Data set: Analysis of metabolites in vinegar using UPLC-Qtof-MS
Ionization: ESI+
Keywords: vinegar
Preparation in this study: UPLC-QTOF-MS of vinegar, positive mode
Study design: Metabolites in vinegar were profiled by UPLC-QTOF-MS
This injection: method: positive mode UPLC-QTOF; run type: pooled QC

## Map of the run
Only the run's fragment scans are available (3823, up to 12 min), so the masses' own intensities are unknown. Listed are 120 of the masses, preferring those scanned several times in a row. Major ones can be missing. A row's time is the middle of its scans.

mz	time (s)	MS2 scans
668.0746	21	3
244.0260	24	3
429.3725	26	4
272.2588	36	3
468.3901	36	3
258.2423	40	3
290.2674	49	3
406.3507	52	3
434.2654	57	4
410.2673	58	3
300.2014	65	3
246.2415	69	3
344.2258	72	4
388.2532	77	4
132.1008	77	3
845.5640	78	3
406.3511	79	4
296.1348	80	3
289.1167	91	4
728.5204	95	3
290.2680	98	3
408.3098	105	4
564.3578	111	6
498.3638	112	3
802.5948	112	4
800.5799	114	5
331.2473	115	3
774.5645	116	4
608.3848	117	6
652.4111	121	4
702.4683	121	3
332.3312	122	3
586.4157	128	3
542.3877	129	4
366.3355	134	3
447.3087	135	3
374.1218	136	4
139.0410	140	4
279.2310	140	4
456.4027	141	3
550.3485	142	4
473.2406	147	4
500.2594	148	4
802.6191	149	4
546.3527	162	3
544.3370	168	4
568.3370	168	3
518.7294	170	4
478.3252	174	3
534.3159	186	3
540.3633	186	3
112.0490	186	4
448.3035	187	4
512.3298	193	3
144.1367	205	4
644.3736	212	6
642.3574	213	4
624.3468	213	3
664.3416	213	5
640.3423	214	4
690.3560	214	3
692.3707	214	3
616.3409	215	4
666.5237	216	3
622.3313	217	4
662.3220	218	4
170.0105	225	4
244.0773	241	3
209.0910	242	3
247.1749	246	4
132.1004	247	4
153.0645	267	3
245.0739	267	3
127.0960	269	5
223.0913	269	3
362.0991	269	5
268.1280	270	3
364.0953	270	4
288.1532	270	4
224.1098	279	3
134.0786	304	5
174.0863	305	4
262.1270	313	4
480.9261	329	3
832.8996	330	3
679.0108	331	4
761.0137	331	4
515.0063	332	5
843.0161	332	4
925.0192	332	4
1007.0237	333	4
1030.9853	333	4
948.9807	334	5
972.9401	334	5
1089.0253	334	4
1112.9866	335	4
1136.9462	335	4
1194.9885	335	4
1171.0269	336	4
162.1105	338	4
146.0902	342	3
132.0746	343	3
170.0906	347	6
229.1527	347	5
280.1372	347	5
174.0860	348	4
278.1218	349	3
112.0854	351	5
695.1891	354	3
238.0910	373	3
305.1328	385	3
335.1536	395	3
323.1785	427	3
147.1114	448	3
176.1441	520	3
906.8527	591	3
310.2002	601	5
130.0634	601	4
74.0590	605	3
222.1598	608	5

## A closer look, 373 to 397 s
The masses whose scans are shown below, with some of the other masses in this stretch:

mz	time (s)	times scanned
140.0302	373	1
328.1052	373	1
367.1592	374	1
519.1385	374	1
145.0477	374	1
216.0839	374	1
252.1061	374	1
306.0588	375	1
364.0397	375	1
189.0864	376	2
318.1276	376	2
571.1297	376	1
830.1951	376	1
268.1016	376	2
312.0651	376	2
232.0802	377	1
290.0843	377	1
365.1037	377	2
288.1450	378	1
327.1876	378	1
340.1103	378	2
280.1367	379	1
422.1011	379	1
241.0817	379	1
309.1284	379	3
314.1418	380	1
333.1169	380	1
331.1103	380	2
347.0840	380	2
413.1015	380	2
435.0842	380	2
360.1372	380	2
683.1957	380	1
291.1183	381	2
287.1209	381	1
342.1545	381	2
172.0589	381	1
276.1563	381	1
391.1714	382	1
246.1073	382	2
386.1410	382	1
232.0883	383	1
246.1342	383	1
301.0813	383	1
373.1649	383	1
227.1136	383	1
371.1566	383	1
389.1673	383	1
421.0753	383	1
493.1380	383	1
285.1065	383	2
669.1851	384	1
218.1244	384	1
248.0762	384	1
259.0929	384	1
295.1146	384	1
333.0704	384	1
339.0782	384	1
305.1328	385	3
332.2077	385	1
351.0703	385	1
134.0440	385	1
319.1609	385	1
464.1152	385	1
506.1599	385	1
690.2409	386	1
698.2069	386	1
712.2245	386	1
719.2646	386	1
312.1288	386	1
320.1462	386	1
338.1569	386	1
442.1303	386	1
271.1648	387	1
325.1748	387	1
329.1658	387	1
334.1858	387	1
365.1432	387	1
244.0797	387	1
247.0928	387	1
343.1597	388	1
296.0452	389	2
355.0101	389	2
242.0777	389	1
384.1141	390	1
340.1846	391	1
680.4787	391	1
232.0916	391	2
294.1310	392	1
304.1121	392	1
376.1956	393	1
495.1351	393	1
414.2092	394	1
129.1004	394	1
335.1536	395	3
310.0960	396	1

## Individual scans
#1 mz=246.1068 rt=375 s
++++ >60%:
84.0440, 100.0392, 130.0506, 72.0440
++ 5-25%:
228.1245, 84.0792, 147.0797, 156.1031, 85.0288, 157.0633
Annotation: C9H16N3O5+; most likely C9H15N3O5 as [M+H]+. No structure assigned. Class: Carboxylic acids and derivatives.
Peaks: 72.0440: C3H6NO+; 84.0440: C4H6NO+; 84.0792: C5H10N+; 85.0288: C4H5O2+; 100.0392: C4H6NO2+; 130.0506: C5H8NO3+

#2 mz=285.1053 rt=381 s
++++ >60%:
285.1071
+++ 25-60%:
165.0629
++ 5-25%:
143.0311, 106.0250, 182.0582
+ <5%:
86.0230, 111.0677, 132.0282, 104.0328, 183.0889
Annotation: Low-mass fragments fit 104.0328 C3H6NO3+, 86.0230 C3H4NO2+. Ranked ion formulas (unconfirmed): C12H17N2O6+, score 0.36.

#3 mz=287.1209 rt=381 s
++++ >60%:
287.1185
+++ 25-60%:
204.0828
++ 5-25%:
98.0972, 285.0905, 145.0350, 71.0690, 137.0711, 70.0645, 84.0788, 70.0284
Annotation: Low-mass fragments fit 98.0972 C6H12N+, 84.0788 C5H10N+, 70.0645 C4H8N+, 70.0284 C3H4NO+.

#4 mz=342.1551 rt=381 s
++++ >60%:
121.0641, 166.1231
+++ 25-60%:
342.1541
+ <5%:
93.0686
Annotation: C16H24NO7+; most likely C16H23NO7 as [M+H]+. No structure assigned. Class: Organooxygen compounds.
Peaks: 121.0641: C8H9O+; 166.1231: C10H16NO+; 342.1541: C16H24NO7+ precursor

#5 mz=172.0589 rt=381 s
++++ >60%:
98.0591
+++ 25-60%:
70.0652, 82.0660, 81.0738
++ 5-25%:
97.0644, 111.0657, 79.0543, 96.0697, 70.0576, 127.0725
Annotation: C7H10NO4+; most likely C7H9NO4 as [M+H]+. No structure assigned.
Peaks: 70.0652: C4H8N+; 79.0543: C6H7+ (loss of CH3NO4); 82.0660: C5H8N+ (loss of C2H2O4); 97.0644: C6H9O+ (loss of CHNO3); 98.0591: C5H8NO+ (loss of C2H2O3)

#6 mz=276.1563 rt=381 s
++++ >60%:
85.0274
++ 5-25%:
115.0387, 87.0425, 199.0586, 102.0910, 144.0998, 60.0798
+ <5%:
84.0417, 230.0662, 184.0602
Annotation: Formula C16H21NO3 ([M+H]+), rings plus double bonds: 7. No structure assigned.
Peaks: 60.0798: C3H10N+; 85.0274: C4H5O2+; 87.0425: C4H7O2+; 102.0910: C5H12NO+; 115.0387: C5H7O3+; 144.0998: C7H14NO2+

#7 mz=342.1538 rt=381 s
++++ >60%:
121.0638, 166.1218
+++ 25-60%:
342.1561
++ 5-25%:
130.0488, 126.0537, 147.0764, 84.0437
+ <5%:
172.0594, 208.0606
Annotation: C16H24NO7+; most likely C16H23NO7 as [M+H]+. No structure assigned. Class: Organooxygen compounds.
Peaks: 84.0437: C4H6NO+; 121.0638: C8H9O+; 126.0537: C6H8NO2+; 130.0488: C5H8NO3+; 166.1218: C10H16NO+; 342.1561: C16H24NO7+ precursor

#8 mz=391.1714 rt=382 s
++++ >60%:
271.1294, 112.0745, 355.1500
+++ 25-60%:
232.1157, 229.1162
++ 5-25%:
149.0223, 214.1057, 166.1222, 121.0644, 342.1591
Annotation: Precursor loses 2 H2O to 355.1500.

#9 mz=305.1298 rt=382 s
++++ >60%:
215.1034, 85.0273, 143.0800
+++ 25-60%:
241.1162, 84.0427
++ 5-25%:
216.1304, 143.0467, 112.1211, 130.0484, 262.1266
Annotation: Precursor loses HNCO to 262.1266, CH2O2 + H2O to 241.1162, C6H10O5 to 143.0800.

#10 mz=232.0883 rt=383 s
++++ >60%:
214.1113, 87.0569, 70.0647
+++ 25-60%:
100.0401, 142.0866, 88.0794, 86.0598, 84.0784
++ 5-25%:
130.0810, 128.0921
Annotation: Low-mass fragments fit 100.0401 C4H6NO2+.

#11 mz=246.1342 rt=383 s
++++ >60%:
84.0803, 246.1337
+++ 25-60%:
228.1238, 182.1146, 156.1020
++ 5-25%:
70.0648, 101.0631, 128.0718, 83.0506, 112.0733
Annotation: Precursor loses H2O to 228.1238. Low-mass fragments fit 84.0803 C5H10N+, 70.0648 C4H8N+. Ranked ion formulas (unconfirmed): C11H20NO5+, score 0.48.

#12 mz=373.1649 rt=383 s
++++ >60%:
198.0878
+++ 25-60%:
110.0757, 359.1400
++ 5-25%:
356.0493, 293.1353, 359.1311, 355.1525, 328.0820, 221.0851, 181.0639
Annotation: Ion formula probably C15H23N4O7+. What was isolated is the M+2 isotope of that ion.

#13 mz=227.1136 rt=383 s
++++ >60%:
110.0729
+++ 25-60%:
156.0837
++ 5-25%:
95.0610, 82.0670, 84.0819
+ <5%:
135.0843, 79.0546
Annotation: [M+H]+ of C9H14N4O3; a weak lead is Carnosine, NCCC(=O)NC(Cc1cnc[nH]1)C(=O)O or something close to it.
Possible structures for C9H14N4O3 [M+H]+ (probability): Carnosine, NCCC(=O)NC(Cc1cnc[nH]1)C(=O)O, p=0.47; Alanylhistidine, CC(N)C(=O)NC(Cc1cnc[nH]1)C(=O)O, p=0.07; not listed, p=0.46
Peaks: 84.0819: C5H10N+; 95.0610: C5H7N2+

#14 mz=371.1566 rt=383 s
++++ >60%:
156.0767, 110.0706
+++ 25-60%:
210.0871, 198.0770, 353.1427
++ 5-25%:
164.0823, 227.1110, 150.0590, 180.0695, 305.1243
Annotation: Likely O=C(O)CCCC(NCCC(=O)NC(Cc1cnc[nH]1)C(=O)O)C(=O)O or a close isomer (C15H22N4O7, [M+H]+). Class: Peptidomimetics.
Possible structures for C15H22N4O7 [M+H]+ (probability): O=C(O)CCCC(NCCC(=O)NC(Cc1cnc[nH]1)C(=O)O)C(=O)O, p=0.17; O=C(O)CCN(CCC(=O)O)CCC(=O)NC(Cc1cnc[nH]1)C(=O)O (in silico), p=0.03; not listed, p=0.80
Peaks: 110.0706: C5H8N3+; 156.0767: C6H10N3O2+; 210.0871: C9H12N3O3+; 305.1243: C14H17N4O4+; 353.1427: C15H21N4O6+ (loss of H2O)

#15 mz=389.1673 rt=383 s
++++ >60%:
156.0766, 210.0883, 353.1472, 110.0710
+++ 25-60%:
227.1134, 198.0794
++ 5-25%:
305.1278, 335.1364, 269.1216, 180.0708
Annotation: Ion formula probably C15H25N4O8+. Another ion of the same compound would help confirm this.
Peaks: 110.0710: C5H8N3+; 156.0766: C6H10N3O2+; 227.1134: C9H15N4O3+; 335.1364: C15H19N4O5+ (loss of 3 H2O); 353.1472: C15H21N4O6+ (loss of 2 H2O)

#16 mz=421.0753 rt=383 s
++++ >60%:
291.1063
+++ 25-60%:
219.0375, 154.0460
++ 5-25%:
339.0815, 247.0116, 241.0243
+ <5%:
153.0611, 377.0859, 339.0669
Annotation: Ranked ion formulas (unconfirmed): C18H18N2O8P+, score 0.09.

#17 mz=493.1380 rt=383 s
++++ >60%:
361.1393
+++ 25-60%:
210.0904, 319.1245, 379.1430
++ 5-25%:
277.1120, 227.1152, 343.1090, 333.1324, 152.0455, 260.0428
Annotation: Ranked ion formulas (unconfirmed): C17H25N4O13+, score 0.11.

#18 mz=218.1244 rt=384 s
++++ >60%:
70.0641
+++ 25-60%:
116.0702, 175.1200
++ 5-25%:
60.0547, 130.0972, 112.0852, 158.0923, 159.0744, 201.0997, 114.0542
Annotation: C7H16N5O3+; most likely C7H15N5O3 as [M+H]+. No structure assigned. Class: Carboxylic acids and derivatives.
Possible structures for C7H15N5O3 [M+H]+ (probability): carbamoyl 2-amino-5-(diaminomethylideneamino)pentanoate, NC(=O)OC(=O)C(N)CCCN=C(N)N, p=0.13; NC(=O)NC(CCCN=C(N)N)C(=O)O, p=0.09; not listed, p=0.78
Peaks: 70.0641: C4H8N+; 112.0852: C5H10N3+; 114.0542: C5H8NO2+; 116.0702: C5H10NO2+; 130.0972: C5H12N3O+ (loss of C2H4N2O2); 158.0923: C6H12N3O2+ (loss of CH4N2O); 159.0744: C6H11N2O3+ (loss of CH5N3)

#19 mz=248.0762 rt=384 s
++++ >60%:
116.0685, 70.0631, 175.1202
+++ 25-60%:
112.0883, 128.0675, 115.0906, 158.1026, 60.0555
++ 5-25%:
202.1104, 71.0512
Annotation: Low-mass fragments fit 116.0685 C5H10NO2+, 70.0631 C4H8N+.

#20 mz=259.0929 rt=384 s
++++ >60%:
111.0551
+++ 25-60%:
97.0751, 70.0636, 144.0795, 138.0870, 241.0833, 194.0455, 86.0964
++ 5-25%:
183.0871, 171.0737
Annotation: Precursor loses H2O to 241.0833. Low-mass fragments fit 86.0964 C5H12N+, 70.0636 C4H8N+.

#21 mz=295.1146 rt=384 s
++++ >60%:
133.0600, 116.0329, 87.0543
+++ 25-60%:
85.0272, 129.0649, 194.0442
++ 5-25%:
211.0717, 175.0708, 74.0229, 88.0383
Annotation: C10H19N2O8+; most likely C10H18N2O8 as [M+H]+. No structure assigned. Class: Carboxylic acids and derivatives.
Possible structures for C10H18N2O8 [M+H]+ (probability): NC(=O)CC(NC1OC(CO)C(O)C(O)C1O)C(=O)O, p=0.14; not listed, p=0.86
Peaks: 74.0229: C2H4NO2+; 85.0272: C4H5O2+; 87.0543: C3H7N2O+; 88.0383: C3H6NO2+; 116.0329: C4H6NO3+; 129.0649: C5H9N2O2+; 133.0600: C4H9N2O3+; 175.0708: C6H11N2O4+; 194.0442: C9H8NO4+; 211.0717: C9H11N2O4+

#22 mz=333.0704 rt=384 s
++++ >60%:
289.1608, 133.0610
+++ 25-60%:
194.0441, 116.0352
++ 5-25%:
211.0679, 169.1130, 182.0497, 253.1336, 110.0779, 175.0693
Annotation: Comes out with scan 21, and the two masses fit one molecule, C10H18N2O8, as [M+H]+ there and [M+K]+ here. Without that clue: Unassigned.

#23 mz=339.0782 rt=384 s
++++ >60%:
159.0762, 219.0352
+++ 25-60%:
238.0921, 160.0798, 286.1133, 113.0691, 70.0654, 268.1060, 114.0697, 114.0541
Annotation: Comes out with scan 21, and together they fit one molecule, C10H18N2O8, as [M+H]+ there and [M+2Na-H]+ here. From this scan alone: Low-mass fragments fit 70.0654 C4H8N+.

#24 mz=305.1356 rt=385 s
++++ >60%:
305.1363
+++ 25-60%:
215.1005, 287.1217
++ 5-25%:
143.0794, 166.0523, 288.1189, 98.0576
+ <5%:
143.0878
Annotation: Ranked ion formulas (unconfirmed): C12H21N2O7+, score 0.17.

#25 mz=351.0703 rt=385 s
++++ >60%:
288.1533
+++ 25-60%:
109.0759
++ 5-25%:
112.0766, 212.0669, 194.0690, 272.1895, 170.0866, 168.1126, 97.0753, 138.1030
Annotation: Low-mass fragments fit 112.0766 C6H10NO+, 109.0759 C6H9N2+.

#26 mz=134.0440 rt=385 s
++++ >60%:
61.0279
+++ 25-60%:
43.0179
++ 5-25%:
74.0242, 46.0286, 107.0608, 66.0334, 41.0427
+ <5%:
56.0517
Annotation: C4H8NO4+; most likely C4H7NO4 as [M+H]+. No structure assigned.
Possible structures for C4H7NO4 [M+H]+ (probability): Aspartic acid, NC(CC(=O)O)C(=O)O, p=0.18; carbamoyloxymethyl acetate, CC(=O)OCOC(N)=O, p=0.12; 2-acetyloxy-2-aminoacetic acid, CC(=O)OC(N)C(=O)O, p=0.09; 2-(acetyloxyamino)acetic acid, CC(=O)ONCC(=O)O, p=0.04; 5-nitroso-1,4-dioxan-2-ol, O=NC1COC(O)CO1, p=0.04; not listed, p=0.53
Peaks: 43.0179: C2H3O+ (loss of C2H5NO3); 46.0286: CH4NO+ (loss of C3H4O3); 61.0279: C2H5O2+ (loss of C2H3NO2); 74.0242: C2H4NO2+ (loss of C2H4O2)

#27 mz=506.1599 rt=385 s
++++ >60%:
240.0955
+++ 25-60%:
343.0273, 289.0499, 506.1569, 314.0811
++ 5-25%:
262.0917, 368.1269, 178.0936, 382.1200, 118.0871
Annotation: Low-mass fragments fit 118.0871 C5H12NO2+. Ranked ion formulas (unconfirmed): C22H29NNaO11+, score 0.12.

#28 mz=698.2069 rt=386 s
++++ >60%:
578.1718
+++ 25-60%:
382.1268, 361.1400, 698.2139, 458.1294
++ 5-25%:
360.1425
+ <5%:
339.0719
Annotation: Ranked ion formulas (unconfirmed): C27H40NO20+, score 0.33; C34H36NO15+, score 0.11; C25H41NNaO20+, score 0.08.

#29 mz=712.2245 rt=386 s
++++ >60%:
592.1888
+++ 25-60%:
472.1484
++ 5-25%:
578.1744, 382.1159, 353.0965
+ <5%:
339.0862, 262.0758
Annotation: Ranked ion formulas (unconfirmed): C28H42NO20+, score 0.22.

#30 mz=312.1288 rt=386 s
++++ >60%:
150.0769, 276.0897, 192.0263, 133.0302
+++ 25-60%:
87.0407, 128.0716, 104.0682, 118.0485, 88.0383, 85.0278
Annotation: Precursor loses C6H10O5 to 150.0769. Low-mass fragments fit 128.0716 C6H10NO2+, 118.0485 C4H8NO3+, 104.0682 C4H10NO2+, 88.0383 C3H6NO2+.

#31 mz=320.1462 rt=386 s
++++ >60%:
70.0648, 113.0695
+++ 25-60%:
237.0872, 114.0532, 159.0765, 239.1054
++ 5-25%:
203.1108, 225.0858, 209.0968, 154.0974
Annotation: Ion formula probably C12H22N3O7+. Another ion of the same compound would help confirm this.
Peaks: 70.0648: C4H8N+; 113.0695: C5H9N2O+; 114.0532: C5H8NO2+; 154.0974: C7H12N3O+; 159.0765: C6H11N2O3+; 225.0858: C10H13N2O4+; 237.0872: C11H13N2O4+

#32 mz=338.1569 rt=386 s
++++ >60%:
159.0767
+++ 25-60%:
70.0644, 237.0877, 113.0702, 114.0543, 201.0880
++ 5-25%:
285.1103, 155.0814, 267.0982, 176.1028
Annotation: [M+H]+ of C12H23N3O8; a weak lead is NC(=O)NCCCC(NC1OC(CO)C(O)C(O)C1O)C(=O)O or something close to it. Class: Carboxylic acids and derivatives.
Possible structures for C12H23N3O8 [M+H]+ (probability): NC(=O)NCCCC(NC1OC(CO)C(O)C(O)C1O)C(=O)O, p=0.41; NC(=O)NCCCC(NC1(CO)OC(CO)C(O)C1O)C(=O)O, p=0.05; NC(=O)NCCCC(NCC1(O)OC(CO)C(O)C1O)C(=O)O (in silico), p=0.03; not listed, p=0.51
Peaks: 70.0644: C4H8N+; 113.0702: C5H9N2O+; 114.0543: C5H8NO2+; 155.0814: C7H11N2O2+; 159.0767: C6H11N2O3+; 176.1028: C6H14N3O3+; 237.0877: C11H13N2O4+; 267.0982: C12H15N2O5+

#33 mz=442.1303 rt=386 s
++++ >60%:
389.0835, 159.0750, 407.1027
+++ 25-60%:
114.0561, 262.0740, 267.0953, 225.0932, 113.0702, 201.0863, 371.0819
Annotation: Low-mass fragments fit 114.0561 C5H8NO2+.

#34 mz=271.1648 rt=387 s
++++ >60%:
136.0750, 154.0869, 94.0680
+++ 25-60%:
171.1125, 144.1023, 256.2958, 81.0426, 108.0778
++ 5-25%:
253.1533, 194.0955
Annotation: Precursor loses H2O to 253.1533. Low-mass fragments fit 154.0869 C8H12NO2+.

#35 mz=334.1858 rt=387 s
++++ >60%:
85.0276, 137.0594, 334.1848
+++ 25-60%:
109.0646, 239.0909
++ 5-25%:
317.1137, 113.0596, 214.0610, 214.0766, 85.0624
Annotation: A weak lead: CAR 8:1;O3, C15H27NO7, [M+H]+.
Peaks: 85.0276: C4H5O2+; 85.0624: C5H9O+; 109.0646: C7H9O+; 113.0596: C6H9O2+; 137.0594: C8H9O2+; 239.0909: C12H15O5+; 334.1848: C15H28NO7+ precursor

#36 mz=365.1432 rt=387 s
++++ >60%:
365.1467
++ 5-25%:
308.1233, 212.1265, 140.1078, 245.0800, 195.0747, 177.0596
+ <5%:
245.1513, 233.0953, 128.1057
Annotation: Low-mass fragments fit 140.1078 C8H14NO+. Ranked ion formulas (unconfirmed): C16H21N4O6+, score 0.25.

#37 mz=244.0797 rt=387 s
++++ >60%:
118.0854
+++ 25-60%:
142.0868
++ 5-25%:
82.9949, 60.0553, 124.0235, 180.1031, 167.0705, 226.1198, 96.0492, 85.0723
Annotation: Ranked ion formulas (unconfirmed): C10H14NO6+, score 0.74. The first would be C10H13NO6 as [M+H]+. Under C10H14NO6+: assigned ions: 167.0705 C9H11O3+, 142.0868 C7H12NO2+, 124.0235 C2H6NO5+.

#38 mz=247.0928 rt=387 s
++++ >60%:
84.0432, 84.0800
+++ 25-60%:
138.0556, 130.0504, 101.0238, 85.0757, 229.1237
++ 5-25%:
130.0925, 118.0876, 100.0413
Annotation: Low-mass fragments fit 85.0757 C4H9N2+, 84.0800 C5H10N+.

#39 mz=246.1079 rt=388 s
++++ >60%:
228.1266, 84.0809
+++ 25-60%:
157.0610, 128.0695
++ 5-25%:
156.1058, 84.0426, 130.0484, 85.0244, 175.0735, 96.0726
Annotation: Low-mass fragments fit 84.0809 C5H10N+.

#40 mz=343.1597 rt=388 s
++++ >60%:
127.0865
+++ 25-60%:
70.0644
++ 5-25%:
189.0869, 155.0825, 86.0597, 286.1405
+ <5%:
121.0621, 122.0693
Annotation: C14H23N4O6+; most likely C14H22N4O6 as [M+H]+. No structure assigned. Class: Carboxylic acids and derivatives.
Possible structures for C14H22N4O6 [M+H]+ (probability): NCC(=O)N1CCCC1C(=O)N1CC(O)CC1C(=O)NCC(=O)O (in silico), p=0.20; not listed, p=0.80
Peaks: 70.0644: C4H8N+; 86.0597: C4H8NO+; 127.0865: C6H11N2O+; 189.0869: C7H13N2O4+; 286.1405: C12H20N3O5+ (loss of C2H3NO)

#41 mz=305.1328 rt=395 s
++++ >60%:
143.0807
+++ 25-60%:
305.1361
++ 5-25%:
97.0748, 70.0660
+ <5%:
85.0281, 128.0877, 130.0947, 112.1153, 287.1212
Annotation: Precursor loses C6H10O5 to 143.0807. Ranked ion formulas (unconfirmed): C12H21N2O7+, score 0.75. The first would be C12H20N2O7 as [M+H]+. Under C12H21N2O7+: assigned product ions: 143.0807 C6H11N2O2+, 97.0748 C5H9N2+, 70.0660 C4H8N+.

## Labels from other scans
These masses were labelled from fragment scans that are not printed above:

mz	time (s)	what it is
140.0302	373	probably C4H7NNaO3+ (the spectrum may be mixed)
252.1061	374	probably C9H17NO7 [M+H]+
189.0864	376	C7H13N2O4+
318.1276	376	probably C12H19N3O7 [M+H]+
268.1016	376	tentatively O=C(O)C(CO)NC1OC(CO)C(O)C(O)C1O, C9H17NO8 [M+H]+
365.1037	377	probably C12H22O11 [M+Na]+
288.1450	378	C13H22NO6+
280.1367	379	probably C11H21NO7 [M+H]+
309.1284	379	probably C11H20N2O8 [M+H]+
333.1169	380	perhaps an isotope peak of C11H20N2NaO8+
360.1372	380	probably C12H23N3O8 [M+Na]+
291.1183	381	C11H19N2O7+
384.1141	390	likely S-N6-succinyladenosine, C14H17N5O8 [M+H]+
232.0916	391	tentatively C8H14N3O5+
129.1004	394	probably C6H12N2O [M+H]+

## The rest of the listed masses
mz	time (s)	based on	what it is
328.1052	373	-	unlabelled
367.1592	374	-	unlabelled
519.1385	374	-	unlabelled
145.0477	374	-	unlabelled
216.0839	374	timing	probably [M+H-2H2O]+ of the molecule that gives 252.1061 (C9H17NO7)
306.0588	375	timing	probably [M+K]+ of the molecule that gives 268.1016 (tentatively O=C(O)C(CO)NC1OC(CO)C(O)C(O)C1O)
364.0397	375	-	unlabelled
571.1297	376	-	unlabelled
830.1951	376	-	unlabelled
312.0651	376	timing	probably [M+2Na-H]+ of the molecule that gives 268.1016 (tentatively O=C(O)C(CO)NC1OC(CO)C(O)C(O)C1O)
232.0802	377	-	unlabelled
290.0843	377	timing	probably [M+Na]+ of the molecule that gives 268.1016 (tentatively O=C(O)C(CO)NC1OC(CO)C(O)C(O)C1O)
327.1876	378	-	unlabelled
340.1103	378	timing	probably [M+Na]+ of the molecule that gives 318.1276 (C12H19N3O7)
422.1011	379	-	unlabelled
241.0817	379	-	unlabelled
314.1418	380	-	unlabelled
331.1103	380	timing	probably [M+Na]+ of the molecule that gives 309.1284 (C11H20N2O8)
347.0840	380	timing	probably [M+K]+ of the molecule that gives 309.1284 (C11H20N2O8)
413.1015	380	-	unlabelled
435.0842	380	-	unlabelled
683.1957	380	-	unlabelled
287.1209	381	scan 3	unlabelled
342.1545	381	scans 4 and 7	probably C16H23NO7 [M+H]+
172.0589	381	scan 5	probably C7H9NO4 [M+H]+
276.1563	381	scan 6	probably C16H21NO3 [M+H]+
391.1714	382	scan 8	unlabelled
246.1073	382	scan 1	probably C9H15N3O5 [M+H]+
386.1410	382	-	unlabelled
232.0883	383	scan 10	unlabelled
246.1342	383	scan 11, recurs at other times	unlabelled (perhaps background, or a peak's tail)
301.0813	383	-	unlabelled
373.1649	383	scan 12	perhaps an isotope peak of C15H23N4O7+
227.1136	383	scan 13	tentatively Carnosine or an isomer, C9H14N4O3 [M+H]+
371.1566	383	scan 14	likely O=C(O)CCCC(NCCC(=O)NC(Cc1cnc[nH]1)C(=O)O)C(=O)O or an isomer, C15H22N4O7 [M+H]+
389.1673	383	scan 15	tentatively C15H25N4O8+
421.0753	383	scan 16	unlabelled
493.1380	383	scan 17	unlabelled
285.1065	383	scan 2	unlabelled
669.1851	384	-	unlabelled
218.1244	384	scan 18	probably C7H15N5O3 [M+H]+
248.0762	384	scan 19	unlabelled
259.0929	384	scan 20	unlabelled
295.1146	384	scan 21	probably C10H18N2O8 [M+H]+
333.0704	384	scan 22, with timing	probably [M+K]+ of the molecule that gives 295.1146 (C10H18N2O8)
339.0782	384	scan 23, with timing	probably [M+2Na-H]+ of the molecule that gives 295.1146 (C10H18N2O8)
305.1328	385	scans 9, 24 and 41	unlabelled
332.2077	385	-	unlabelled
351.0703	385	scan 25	unlabelled
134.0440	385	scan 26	probably C4H7NO4 [M+H]+
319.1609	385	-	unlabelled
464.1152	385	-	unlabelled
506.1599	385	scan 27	unlabelled
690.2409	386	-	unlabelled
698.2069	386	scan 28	unlabelled
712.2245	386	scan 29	unlabelled
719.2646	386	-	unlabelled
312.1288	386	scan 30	unlabelled
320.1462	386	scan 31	tentatively C12H22N3O7+
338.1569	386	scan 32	tentatively NC(=O)NCCCC(NC1OC(CO)C(O)C(O)C1O)C(=O)O or an isomer, C12H23N3O8 [M+H]+
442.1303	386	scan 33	unlabelled
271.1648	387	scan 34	unlabelled
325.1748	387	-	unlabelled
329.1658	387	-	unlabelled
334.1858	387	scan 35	tentatively CAR 8:1;O3, C15H27NO7 [M+H]+
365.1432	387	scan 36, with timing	probably [M+Na]+ of the molecule that gives 343.1597 (C14H22N4O6)
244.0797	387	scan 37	unlabelled
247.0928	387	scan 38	unlabelled
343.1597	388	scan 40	probably C14H22N4O6 [M+H]+
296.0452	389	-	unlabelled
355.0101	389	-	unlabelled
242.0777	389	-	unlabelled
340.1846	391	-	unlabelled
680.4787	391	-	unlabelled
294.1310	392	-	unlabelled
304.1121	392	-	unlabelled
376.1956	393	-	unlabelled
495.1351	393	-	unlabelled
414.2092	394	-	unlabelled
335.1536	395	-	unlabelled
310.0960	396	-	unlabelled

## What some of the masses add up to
- At 374 s, 2 masses probably come from one molecule, C9H17NO7: 252.1061 [M+H]+ and 216.0839 [M+H-2H2O]+.
- At 376 s, 2 masses probably come from one molecule, C12H19N3O7: 318.1276 [M+H]+ and 340.1103 [M+Na]+.
- At 376 s, 4 masses probably come from one molecule, tentatively O=C(O)C(CO)NC1OC(CO)C(O)C(O)C1O (C9H17NO8): 268.1016 [M+H]+, 290.0843 [M+Na]+, 306.0588 [M+K]+ and 312.0651 [M+2Na-H]+.
- At 379 s, 3 masses probably come from one molecule, C11H20N2O8: 309.1284 [M+H]+, 331.1103 [M+Na]+ and 347.0840 [M+K]+.
- At 384 s, 3 masses probably come from one molecule, C10H18N2O8: 295.1146 [M+H]+, 333.0704 [M+K]+ and 339.0782 [M+2Na-H]+.
- At 388 s, 2 masses probably come from one molecule, C14H22N4O6: 343.1597 [M+H]+ and 365.1432 [M+Na]+.